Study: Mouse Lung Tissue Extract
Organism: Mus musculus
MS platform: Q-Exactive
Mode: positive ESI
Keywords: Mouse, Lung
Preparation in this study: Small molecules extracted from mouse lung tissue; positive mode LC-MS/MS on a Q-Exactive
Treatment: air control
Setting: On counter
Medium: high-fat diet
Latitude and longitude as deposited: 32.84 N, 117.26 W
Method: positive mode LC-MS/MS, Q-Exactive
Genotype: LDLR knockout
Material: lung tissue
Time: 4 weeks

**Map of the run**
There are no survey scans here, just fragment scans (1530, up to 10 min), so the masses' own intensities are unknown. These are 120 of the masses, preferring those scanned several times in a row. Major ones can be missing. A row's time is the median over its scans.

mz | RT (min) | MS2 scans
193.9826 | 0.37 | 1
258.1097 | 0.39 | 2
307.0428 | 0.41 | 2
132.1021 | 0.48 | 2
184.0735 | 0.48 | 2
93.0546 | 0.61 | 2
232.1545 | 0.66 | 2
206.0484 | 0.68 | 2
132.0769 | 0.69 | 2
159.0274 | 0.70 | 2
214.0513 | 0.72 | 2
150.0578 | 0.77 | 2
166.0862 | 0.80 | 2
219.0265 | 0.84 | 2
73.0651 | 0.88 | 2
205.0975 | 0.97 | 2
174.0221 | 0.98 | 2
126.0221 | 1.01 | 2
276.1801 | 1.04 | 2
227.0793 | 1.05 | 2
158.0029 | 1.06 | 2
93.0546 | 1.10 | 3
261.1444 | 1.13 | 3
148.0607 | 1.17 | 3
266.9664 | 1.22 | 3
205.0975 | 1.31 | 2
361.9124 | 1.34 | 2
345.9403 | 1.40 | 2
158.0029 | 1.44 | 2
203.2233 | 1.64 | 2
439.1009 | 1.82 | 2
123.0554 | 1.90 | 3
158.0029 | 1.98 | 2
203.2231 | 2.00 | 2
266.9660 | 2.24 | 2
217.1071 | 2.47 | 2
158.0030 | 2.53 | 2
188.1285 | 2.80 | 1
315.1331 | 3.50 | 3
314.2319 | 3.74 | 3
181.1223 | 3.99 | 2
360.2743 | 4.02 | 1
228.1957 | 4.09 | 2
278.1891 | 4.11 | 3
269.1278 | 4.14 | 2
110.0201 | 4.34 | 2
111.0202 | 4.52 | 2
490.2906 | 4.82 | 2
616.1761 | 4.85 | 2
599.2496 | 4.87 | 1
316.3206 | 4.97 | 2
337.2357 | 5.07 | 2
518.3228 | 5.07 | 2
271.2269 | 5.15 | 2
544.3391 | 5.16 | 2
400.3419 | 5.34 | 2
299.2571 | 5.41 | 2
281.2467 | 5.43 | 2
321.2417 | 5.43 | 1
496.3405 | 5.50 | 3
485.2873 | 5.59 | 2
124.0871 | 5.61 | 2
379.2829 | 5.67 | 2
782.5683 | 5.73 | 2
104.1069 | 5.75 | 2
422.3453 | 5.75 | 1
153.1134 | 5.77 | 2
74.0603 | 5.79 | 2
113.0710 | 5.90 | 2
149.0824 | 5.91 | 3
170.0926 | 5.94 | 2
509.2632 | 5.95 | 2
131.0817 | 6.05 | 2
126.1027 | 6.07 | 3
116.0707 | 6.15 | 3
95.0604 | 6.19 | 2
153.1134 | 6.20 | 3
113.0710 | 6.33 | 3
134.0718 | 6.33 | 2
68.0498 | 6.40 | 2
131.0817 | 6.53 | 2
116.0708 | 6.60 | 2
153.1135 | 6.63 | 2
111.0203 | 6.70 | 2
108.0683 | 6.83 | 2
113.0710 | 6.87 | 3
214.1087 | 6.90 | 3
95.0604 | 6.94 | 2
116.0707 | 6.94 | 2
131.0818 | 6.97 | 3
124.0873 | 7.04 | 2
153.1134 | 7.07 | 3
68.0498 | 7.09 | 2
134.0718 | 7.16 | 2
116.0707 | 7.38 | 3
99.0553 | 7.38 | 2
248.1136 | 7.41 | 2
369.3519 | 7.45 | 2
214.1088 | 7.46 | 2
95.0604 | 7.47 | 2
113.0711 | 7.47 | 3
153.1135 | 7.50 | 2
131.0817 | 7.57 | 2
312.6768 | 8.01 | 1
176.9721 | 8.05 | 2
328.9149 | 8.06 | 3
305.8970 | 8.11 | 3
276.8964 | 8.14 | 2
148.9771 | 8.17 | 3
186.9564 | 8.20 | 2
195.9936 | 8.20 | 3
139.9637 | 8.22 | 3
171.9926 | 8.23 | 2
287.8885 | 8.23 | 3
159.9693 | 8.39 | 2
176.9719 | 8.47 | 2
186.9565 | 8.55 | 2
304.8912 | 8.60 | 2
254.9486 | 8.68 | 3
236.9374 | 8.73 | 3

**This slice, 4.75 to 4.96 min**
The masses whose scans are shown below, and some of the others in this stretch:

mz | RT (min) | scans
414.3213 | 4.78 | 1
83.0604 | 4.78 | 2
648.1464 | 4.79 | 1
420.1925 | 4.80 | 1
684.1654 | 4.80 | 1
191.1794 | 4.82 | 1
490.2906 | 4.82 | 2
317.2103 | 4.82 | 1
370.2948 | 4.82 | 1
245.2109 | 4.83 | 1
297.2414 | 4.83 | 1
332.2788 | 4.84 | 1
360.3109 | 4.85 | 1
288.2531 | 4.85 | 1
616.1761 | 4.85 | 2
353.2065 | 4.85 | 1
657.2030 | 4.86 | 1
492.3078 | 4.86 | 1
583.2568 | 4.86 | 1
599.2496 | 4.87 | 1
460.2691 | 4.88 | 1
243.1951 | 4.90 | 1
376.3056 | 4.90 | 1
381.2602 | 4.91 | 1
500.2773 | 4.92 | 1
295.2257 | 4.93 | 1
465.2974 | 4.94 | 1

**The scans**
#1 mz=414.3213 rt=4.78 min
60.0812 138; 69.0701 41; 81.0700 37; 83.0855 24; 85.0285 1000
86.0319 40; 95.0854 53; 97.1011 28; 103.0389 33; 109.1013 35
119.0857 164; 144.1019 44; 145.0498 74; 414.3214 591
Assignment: [M+H]+ of CAR 16:1;O, C23H43NO5 (rule-based lipid annotation). Only the carbons, unsaturation and extra oxygens of the chain are known.
Fragment ions: 60.0812: C3H10N+ | 69.0701: C5H9+ | 85.0285: C4H5O2+ | 95.0854: C7H11+ | 119.0857: C9H11+ | 144.1019: C7H14NO2+ | 145.0498: C6H9O4+ | 414.3214: C23H44NO5+ precursor

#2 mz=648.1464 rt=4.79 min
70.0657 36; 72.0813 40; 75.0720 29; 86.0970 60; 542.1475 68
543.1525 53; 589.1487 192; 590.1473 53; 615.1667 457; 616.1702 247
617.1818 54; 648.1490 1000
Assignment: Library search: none. No confident formula. Fragments with one fitting formula: 86.0970 C5H12N+, 72.0813 C4H10N+, 70.0657 C4H8N+.

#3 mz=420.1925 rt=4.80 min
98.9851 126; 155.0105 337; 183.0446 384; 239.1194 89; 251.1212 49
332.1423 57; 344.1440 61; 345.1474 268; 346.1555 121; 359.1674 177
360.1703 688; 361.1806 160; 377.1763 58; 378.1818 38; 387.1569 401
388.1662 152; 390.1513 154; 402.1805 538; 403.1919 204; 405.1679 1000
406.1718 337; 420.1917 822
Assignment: Ion C24H26N3O4+, likely [M+H]+ of C24H25N3O4; structure open. (p = 0.89). Likely class: Tetrapyrroles and derivatives.
Fragment ions: 183.0446: C12H7O2+ | 239.1194: C15H15N2O+ | 346.1555: C21H20N3O2+ (C3H6O2 lost) | 360.1703: C22H22N3O2+ (C2H4O2 lost) | 387.1569: C23H21N3O3+• | 388.1662: C23H22N3O3+ (CH4O lost) | 402.1805: C24H24N3O3+ (H2O lost) | 403.1919: C24H25N3O3+• | 405.1679: C23H23N3O4+• | 420.1917: C24H26N3O4+ precursor

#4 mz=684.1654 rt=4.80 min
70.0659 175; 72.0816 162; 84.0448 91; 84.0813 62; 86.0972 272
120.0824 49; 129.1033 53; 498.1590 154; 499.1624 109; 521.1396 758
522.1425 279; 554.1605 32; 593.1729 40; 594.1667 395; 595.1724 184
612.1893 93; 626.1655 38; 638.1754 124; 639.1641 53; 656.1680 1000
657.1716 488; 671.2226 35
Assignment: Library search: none. No confident formula. Mass differences fit CO to 656.1680. Fragments with one fitting formula: 129.1033 C6H13N2O+, 86.0972 C5H12N+, 84.0813 C5H10N+, 84.0448 C4H6NO+, 72.0816 C4H10N+, 70.0659 C4H8N+. Often a marker: 86.0972 (leucine or isoleucine immonium), 70.0659 (proline immonium); isomers are possible.

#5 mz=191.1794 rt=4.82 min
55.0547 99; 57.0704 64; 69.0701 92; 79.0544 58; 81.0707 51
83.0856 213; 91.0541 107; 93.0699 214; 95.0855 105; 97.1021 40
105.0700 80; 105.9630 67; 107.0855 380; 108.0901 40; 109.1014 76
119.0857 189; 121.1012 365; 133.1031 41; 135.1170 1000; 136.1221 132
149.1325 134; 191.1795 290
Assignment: Ion formula C14H23+; adduct and structure open. Possibly formed in the source. (p = 1.00).
Fragment ions: 55.0547: C4H7+ | 57.0704: C4H9+ | 69.0701: C5H9+ | 79.0544: C6H7+ | 81.0707: C6H9+ | 83.0856: C6H11+ | 91.0541: C7H7+ | 93.0699: C7H9+ (C7H14 lost) | 95.0855: C7H11+ (C7H12 lost) | 97.1021: C7H13+ (C7H10 lost) | 105.0700: C8H9+ (C6H14 lost) | 107.0855: C8H11+ (C6H12 lost) | 109.1014: C8H13+ (C6H10 lost) | 119.0857: C9H11+ (C5H12 lost) | 121.1012: C9H13+ (C5H10 lost) | 135.1170: C10H15+ (C4H8 lost) | 149.1325: C11H17+ (C3H6 lost) | 191.1795: C14H23+ precursor

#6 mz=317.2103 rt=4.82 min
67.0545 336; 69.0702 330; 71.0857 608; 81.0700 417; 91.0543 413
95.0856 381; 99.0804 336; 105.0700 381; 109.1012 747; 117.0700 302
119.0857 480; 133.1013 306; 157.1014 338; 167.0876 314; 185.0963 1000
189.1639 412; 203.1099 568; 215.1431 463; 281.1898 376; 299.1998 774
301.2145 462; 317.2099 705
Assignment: Ion formula C20H29O3+; adduct and structure open. (p = 0.99).
Fragment ions: 67.0545: C5H7+ | 69.0702: C5H9+ | 71.0857: C5H11+ | 81.0700: C6H9+ | 91.0543: C7H7+ | 95.0856: C7H11+ | 99.0804: C6H11O+ | 105.0700: C8H9+ | 109.1012: C8H13+ | 117.0700: C9H9+ | 119.0857: C9H11+ | 133.1013: C10H13+ | 157.1014: C12H13+ | 185.0963: C13H13O+ | 189.1639: C14H21+ | 215.1431: C15H19O+ | 281.1898: C20H25O+ (2 H2O lost) | 299.1998: C20H27O2+ (H2O lost) | 317.2099: C20H29O3+ precursor

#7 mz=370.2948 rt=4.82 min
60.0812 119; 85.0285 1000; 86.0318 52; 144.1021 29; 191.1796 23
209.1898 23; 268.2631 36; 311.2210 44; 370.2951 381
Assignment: [M+H]+ of CAR 14:1, C21H39NO4 (rule-based lipid annotation).
Fragment ions: 60.0812: C3H10N+ | 85.0285: C4H5O2+ | 311.2210: C18H31O4+ (C3H9N lost) | 370.2951: C21H40NO4+ precursor

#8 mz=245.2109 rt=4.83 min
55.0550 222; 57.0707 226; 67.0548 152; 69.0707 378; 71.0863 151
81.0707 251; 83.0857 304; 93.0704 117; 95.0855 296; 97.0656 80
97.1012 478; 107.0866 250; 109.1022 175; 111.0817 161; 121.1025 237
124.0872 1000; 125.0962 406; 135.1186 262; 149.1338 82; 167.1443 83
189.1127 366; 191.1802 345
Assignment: Ion C14H29O3+, likely [M+H]+ of C14H28O3; structure open. (p = 0.94). Likely class: Fatty Acyls.
Fragment ions: 55.0550: C4H7+ | 57.0707: C4H9+ | 67.0548: C5H7+ | 69.0707: C5H9+ | 71.0863: C5H11+ | 81.0707: C6H9+ | 83.0857: C6H11+ | 93.0704: C7H9+ | 95.0855: C7H11+ | 97.0656: C6H9O+ | 97.1012: C7H13+ | 107.0866: C8H11+ | 109.1022: C8H13+ | 125.0962: C8H13O+ | 167.1443: C11H19O+ | 191.1802: C14H23+ (3 H2O lost)

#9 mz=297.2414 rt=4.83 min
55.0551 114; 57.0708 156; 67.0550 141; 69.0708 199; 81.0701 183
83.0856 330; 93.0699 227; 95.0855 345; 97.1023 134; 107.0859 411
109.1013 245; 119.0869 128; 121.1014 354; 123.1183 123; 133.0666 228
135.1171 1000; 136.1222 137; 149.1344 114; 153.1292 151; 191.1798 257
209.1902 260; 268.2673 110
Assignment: Ion formula C18H33O3+; adduct and structure open. (p = 1.00).
Fragment ions: 55.0551: C4H7+ | 57.0708: C4H9+ | 67.0550: C5H7+ | 69.0708: C5H9+ | 81.0701: C6H9+ | 83.0856: C6H11+ | 93.0699: C7H9+ | 95.0855: C7H11+ | 97.1023: C7H13+ | 107.0859: C8H11+ | 109.1013: C8H13+ | 121.1014: C9H13+ | 135.1171: C10H15+ | 191.1798: C14H23+ | 209.1902: C14H25O+ (C4H8O2 lost)

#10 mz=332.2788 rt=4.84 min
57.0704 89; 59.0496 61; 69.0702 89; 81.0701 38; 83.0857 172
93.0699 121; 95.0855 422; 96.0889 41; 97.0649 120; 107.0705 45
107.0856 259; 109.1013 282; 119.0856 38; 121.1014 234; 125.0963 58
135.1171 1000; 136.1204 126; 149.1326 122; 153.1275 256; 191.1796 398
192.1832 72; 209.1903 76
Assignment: Ion C18H38NO4+, likely [M+NH4]+ of C18H34O4; structure open. (p = 0.88).
Ranked candidates for C18H34O4 [M+NH4]+: CC(C)CC(C)(C#CC(C)(CC(C)C)OCCO)OCCO 0.29 | none of these 0.71
Fragment ions: 57.0704: C4H9+ | 59.0496: C3H7O+ | 69.0702: C5H9+ | 83.0857: C6H11+ | 93.0699: C7H9+ | 95.0855: C7H11+ | 97.0649: C6H9O+ | 107.0705: C4H11O3+ | 107.0856: C8H11+ | 109.1013: C8H13+ | 121.1014: C9H13+ | 125.0963: C8H13O+ | 135.1171: C10H15+ | 149.1326: C11H17+ | 153.1275: C10H17O+

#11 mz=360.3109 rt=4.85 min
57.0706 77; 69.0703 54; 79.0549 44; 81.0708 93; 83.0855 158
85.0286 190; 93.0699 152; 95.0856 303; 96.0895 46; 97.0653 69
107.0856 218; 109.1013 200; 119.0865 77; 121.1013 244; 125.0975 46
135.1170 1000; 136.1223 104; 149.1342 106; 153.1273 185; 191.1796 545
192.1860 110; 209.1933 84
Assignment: Ion formula probably C20H42NO4+. (p = 0.58).
Ranked candidates for C20H38O4 [M+NH4]+: 3-hexanoyloxytetradecanoic acid, CCCCCCCCCCCC(CC(=O)O)OC(=O)CCCCC 0.06 | 8-hexanoyloxytetradecanoic acid, CCCCCCC(CCCCCCC(=O)O)OC(=O)CCCCC 0.04 | none of these 0.90
Fragment ions: 57.0706: C4H9+ | 69.0703: C5H9+ | 79.0549: C6H7+ | 81.0708: C6H9+ | 83.0855: C6H11+ | 85.0286: C4H5O2+ | 93.0699: C7H9+ | 95.0856: C7H11+ | 97.0653: C6H9O+ | 107.0856: C8H11+ | 109.1013: C8H13+ | 119.0865: C9H11+ | 121.1013: C9H13+ | 135.1170: C10H15+ | 153.1273: C10H17O+ | 191.1796: C14H23+

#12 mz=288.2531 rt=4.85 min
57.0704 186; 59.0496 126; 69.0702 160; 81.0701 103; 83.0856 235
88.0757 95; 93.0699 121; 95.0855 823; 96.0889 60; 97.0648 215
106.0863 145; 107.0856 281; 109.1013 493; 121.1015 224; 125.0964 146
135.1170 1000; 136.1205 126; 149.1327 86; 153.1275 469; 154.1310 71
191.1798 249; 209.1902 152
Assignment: Ion C16H34NO3+, likely [M+NH4]+ of C16H30O3; structure open. (p = 0.87).
Ranked candidates for C16H30O3 [M+NH4]+: 7-(2-hydroxyethoxy)-2,4,7,9-tetramethyldec-5-yn-4-ol, CC(C)CC(C)(O)C#CC(C)(CC(C)C)OCCO 0.18 | none of these 0.82
Fragment ions: 57.0704: C4H9+ | 59.0496: C3H7O+ | 69.0702: C5H9+ | 81.0701: C6H9+ | 83.0856: C6H11+ | 93.0699: C7H9+ | 95.0855: C7H11+ | 97.0648: C6H9O+ | 107.0856: C8H11+ | 109.1013: C8H13+ | 121.1015: C9H13+ | 125.0964: C8H13O+ | 135.1170: C10H15+ | 149.1327: C11H17+ | 153.1275: C10H17O+ | 191.1798: C14H23+ | 209.1902: C14H25O+

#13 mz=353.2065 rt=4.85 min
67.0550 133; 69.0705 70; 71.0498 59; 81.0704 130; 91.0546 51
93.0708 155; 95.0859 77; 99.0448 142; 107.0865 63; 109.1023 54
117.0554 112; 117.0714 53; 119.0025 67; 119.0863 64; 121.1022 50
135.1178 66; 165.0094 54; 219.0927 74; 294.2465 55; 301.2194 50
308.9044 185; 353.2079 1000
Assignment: Appears at about the same time as scan 10, and the two masses fit one molecule, C18H34O4, as [M+NH4]+ there and [M+K]+ here. The ion is then C18H34KO4+.
Fragment ions: 67.0550: C5H7+ | 69.0705: C5H9+ | 71.0498: C4H7O+ | 81.0704: C6H9+ | 91.0546: C7H7+ | 93.0708: C7H9+ | 95.0859: C7H11+ | 99.0448: C5H7O2+ | 107.0865: C8H11+ | 109.1023: C8H13+ | 117.0554: C5H9O3+ | 119.0863: C9H11+ | 121.1022: C9H13+ | 135.1178: C10H15+ | 353.2079: C18H34KO4+ precursor

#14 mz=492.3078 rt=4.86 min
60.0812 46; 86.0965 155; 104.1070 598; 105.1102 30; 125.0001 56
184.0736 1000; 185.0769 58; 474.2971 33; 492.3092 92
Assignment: Lipid: LPC 16:2 (C24H46NO7P, [M+H]+). The chain is known only by its carbons and double bonds.
Fragment ions: 60.0812: C3H10N+ | 86.0965: C5H12N+ | 104.1070: C5H14NO+ | 125.0001: C2H6O4P+ | 184.0736: C5H15NO4P+ | 492.3092: C24H47NO7P+ precursor

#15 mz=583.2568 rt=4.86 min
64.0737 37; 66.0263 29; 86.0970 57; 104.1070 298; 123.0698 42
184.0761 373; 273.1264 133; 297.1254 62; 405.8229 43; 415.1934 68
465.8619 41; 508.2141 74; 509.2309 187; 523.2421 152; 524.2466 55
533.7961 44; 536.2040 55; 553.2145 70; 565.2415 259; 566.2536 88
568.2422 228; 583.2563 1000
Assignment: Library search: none. No confident formula. Fragments with one fitting formula: 104.1070 C5H14NO+, 86.0970 C5H12N+. Often a marker: 104.1070 (choline); isomers are possible.

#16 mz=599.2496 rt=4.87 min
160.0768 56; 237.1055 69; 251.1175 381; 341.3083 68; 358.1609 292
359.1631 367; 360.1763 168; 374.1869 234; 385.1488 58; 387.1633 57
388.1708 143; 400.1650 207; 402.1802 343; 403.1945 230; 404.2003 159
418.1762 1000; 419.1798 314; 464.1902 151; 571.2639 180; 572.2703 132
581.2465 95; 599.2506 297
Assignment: Ion C33H35N4O7+, likely [M+H]+ of C33H34N4O7; structure open. (p = 0.76). Likely class: Tetrapyrroles and derivatives.
Fragment ions: 160.0768: C10H10NO+ | 251.1175: C16H15N2O+ | 374.1869: C23H24N3O2+ | 385.1488: C19H21N4O5+ | 387.1633: C26H19N4+ | 388.1708: C28H22NO+ | 400.1650: C24H22N3O3+ | 402.1802: C24H24N3O3+ | 403.1945: C27H23N4+ | 404.2003: C29H26NO+ | 418.1762: C24H24N3O4+ | 599.2506: C33H35N4O7+ precursor

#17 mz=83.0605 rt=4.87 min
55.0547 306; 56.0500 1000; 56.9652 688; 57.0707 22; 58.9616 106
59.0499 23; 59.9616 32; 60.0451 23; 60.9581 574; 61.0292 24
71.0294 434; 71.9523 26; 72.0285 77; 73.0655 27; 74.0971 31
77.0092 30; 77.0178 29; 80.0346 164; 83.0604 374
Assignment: Ion C4H7N2+, likely [M+H]+ of C4H6N2; structure open. Much of the strong signal is not assigned to this ion.

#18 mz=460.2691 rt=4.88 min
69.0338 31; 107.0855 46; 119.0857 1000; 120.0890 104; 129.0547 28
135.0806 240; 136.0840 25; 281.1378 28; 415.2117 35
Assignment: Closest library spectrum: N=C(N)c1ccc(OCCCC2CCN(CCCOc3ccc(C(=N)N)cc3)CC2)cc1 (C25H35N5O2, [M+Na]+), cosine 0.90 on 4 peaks; too weak to name it. No confident formula. Fragments with one fitting formula: 119.0857 C9H11+.

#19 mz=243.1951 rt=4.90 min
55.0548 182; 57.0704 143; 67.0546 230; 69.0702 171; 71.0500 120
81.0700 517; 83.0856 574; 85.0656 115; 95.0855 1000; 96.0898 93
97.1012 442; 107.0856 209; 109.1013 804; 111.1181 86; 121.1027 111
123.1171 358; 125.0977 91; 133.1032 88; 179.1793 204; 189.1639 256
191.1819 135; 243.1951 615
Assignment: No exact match. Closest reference: FA 18:2;O ([M+H]+ 297.2424), shifted by -54.0470 (-C4H6). Formula C14H26O3, [M+H]+. The formula is firmer than the structure.
Fragment ions: 55.0548: C4H7+ | 57.0704: C4H9+ | 67.0546: C5H7+ | 69.0702: C5H9+ | 71.0500: C4H7O+ | 81.0700: C6H9+ | 83.0856: C6H11+ | 85.0656: C5H9O+ | 95.0855: C7H11+ | 97.1012: C7H13+ | 107.0856: C8H11+ | 109.1013: C8H13+ | 123.1171: C9H15+ | 189.1639: C14H21+ (3 H2O lost) | 243.1951: C14H27O3+ precursor

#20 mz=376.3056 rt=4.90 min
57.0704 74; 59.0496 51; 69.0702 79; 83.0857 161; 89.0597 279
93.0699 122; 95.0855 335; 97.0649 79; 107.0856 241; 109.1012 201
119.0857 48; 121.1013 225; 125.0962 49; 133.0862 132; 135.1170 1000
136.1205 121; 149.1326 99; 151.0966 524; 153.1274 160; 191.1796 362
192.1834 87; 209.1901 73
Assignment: Ion C20H42NO5+, likely [M+NH4]+ of C20H38O5; structure open. (p = 0.89).
Fragment ions: 57.0704: C4H9+ | 59.0496: C3H7O+ | 69.0702: C5H9+ | 83.0857: C6H11+ | 93.0699: C7H9+ | 95.0855: C7H11+ | 97.0649: C6H9O+ | 107.0856: C8H11+ | 109.1012: C8H13+ | 119.0857: C9H11+ | 121.1013: C9H13+ | 125.0962: C8H13O+ | 135.1170: C10H15+ | 149.1326: C11H17+ | 151.0966: C6H15O4+ | 153.1274: C10H17O+ | 191.1796: C14H23+

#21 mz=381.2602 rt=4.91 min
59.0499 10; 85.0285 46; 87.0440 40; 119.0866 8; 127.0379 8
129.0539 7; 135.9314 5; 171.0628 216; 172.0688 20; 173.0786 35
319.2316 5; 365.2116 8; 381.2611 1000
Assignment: Elutes with scan 20, and the two masses fit one molecule, C20H38O5, as [M+NH4]+ there and [M+Na]+ here. That would make the ion C20H38NaO5+.
Fragment ions: 59.0499: C3H7O+ | 85.0285: C4H5O2+ | 87.0440: C4H7O2+ | 171.0628: C6H12NaO4+ | 173.0786: C6H14NaO4+ | 381.2611: C20H38NaO5+ precursor

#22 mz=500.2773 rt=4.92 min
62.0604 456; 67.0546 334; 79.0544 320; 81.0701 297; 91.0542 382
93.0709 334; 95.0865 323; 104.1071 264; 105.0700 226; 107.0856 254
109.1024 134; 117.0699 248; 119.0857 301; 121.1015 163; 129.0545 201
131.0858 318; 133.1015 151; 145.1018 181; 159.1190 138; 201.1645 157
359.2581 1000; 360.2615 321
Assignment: LPE 20:5, C25H42NO7P, [M+H]+; lysophosphatidylethanolamine by its class-specific fragments.
Fragment ions: 62.0604: C2H8NO+ | 67.0546: C5H7+ | 79.0544: C6H7+ | 81.0701: C6H9+ | 91.0542: C7H7+ | 93.0709: C7H9+ | 95.0865: C7H11+ | 105.0700: C8H9+ | 107.0856: C8H11+ | 117.0699: C9H9+ | 119.0857: C9H11+ | 121.1015: C9H13+ | 129.0545: C6H9O3+ | 131.0858: C10H11+ | 133.1015: C10H13+ | 145.1018: C11H13+ | 201.1645: C15H21+ | 359.2581: C23H35O3+

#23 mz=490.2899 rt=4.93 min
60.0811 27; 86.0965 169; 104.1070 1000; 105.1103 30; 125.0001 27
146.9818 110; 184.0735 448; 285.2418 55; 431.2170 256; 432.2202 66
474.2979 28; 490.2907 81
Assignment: Lipid LPC 14:0 (C22H46NO7P, [M+Na]+), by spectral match. Compound class: lysophosphatidylcholine.
Fragment ions: 60.0811: C3H10N+ | 86.0965: C5H12N+ | 104.1070: C5H14NO+ | 146.9818: C2H5NaO4P+ | 285.2418: C17H33O3+ | 431.2170: C19H37NaO7P+ (C3H9N lost) | 490.2907: C22H46NNaO7P+ precursor

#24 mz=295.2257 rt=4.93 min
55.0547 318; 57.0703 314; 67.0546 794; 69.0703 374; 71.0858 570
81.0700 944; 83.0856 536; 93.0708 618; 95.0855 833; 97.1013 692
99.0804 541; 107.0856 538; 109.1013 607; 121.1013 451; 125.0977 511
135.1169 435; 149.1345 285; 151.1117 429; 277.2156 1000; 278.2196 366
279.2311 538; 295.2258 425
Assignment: Ion formula C18H31O3+; adduct and structure open. (p = 1.00).
Fragment ions: 55.0547: C4H7+ | 57.0703: C4H9+ | 67.0546: C5H7+ | 69.0703: C5H9+ | 71.0858: C5H11+ | 81.0700: C6H9+ | 83.0856: C6H11+ | 93.0708: C7H9+ | 95.0855: C7H11+ | 97.1013: C7H13+ | 99.0804: C6H11O+ | 107.0856: C8H11+ | 109.1013: C8H13+ | 121.1013: C9H13+ | 135.1169: C10H15+ | 151.1117: C10H15O+ | 277.2156: C18H29O2+ (H2O lost) | 295.2258: C18H31O3+ precursor

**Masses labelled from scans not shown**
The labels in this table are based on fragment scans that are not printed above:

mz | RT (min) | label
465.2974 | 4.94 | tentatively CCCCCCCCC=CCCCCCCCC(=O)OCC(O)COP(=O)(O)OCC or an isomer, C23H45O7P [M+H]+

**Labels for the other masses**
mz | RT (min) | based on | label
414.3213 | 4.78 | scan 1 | CAR 16:1;O, C23H43NO5 [M+H]+
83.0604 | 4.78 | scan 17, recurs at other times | probably C4H6N2 [M+H]+ (the spectrum may be mixed) (perhaps background, or a peak's tail)
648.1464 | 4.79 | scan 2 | unknown
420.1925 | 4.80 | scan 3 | probably C24H25N3O4 [M+H]+
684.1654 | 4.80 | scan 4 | unknown
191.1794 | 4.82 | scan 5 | C14H23+
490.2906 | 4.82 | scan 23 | putatively LPC 14:0, C22H46NO7P [M+Na]+
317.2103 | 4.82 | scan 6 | C20H29O3+
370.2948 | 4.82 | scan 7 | CAR 14:1, C21H39NO4 [M+H]+
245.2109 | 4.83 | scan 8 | probably C14H28O3 [M+H]+
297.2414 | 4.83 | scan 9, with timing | probably [M+H-H2O]+ of the molecule that gives 332.2788 (C18H34O4)
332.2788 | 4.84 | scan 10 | probably C18H34O4 [M+NH4]+
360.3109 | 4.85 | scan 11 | tentatively C20H42NO4+
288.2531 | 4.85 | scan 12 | probably C16H30O3 [M+NH4]+
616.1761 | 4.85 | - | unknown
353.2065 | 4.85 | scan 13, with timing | probably [M+K]+ of the molecule that gives 332.2788 (C18H34O4)
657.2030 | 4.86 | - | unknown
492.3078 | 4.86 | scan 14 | LPC 16:2, C24H46NO7P [M+H]+
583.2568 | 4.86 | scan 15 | unknown
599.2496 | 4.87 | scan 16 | probably C33H34N4O7 [M+H]+
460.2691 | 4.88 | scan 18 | unknown
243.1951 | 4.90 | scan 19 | probably C14H26O3 [M+H]+
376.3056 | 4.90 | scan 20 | probably C20H38O5 [M+NH4]+
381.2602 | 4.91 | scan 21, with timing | probably [M+Na]+ of the molecule that gives 376.3056 (C20H38O5)
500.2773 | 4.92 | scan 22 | LPE 20:5, C25H42NO7P [M+H]+
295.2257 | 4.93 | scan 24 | C18H31O3+

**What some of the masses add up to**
- At 4.84 min, 3 masses probably come from one molecule, C18H34O4: 332.2788 [M+NH4]+, 353.2065 [M+K]+ and 297.2414 [M+H-H2O]+.
- At 4.90 min, 2 masses probably come from one molecule, C20H38O5: 376.3056 [M+NH4]+ and 381.2602 [M+Na]+.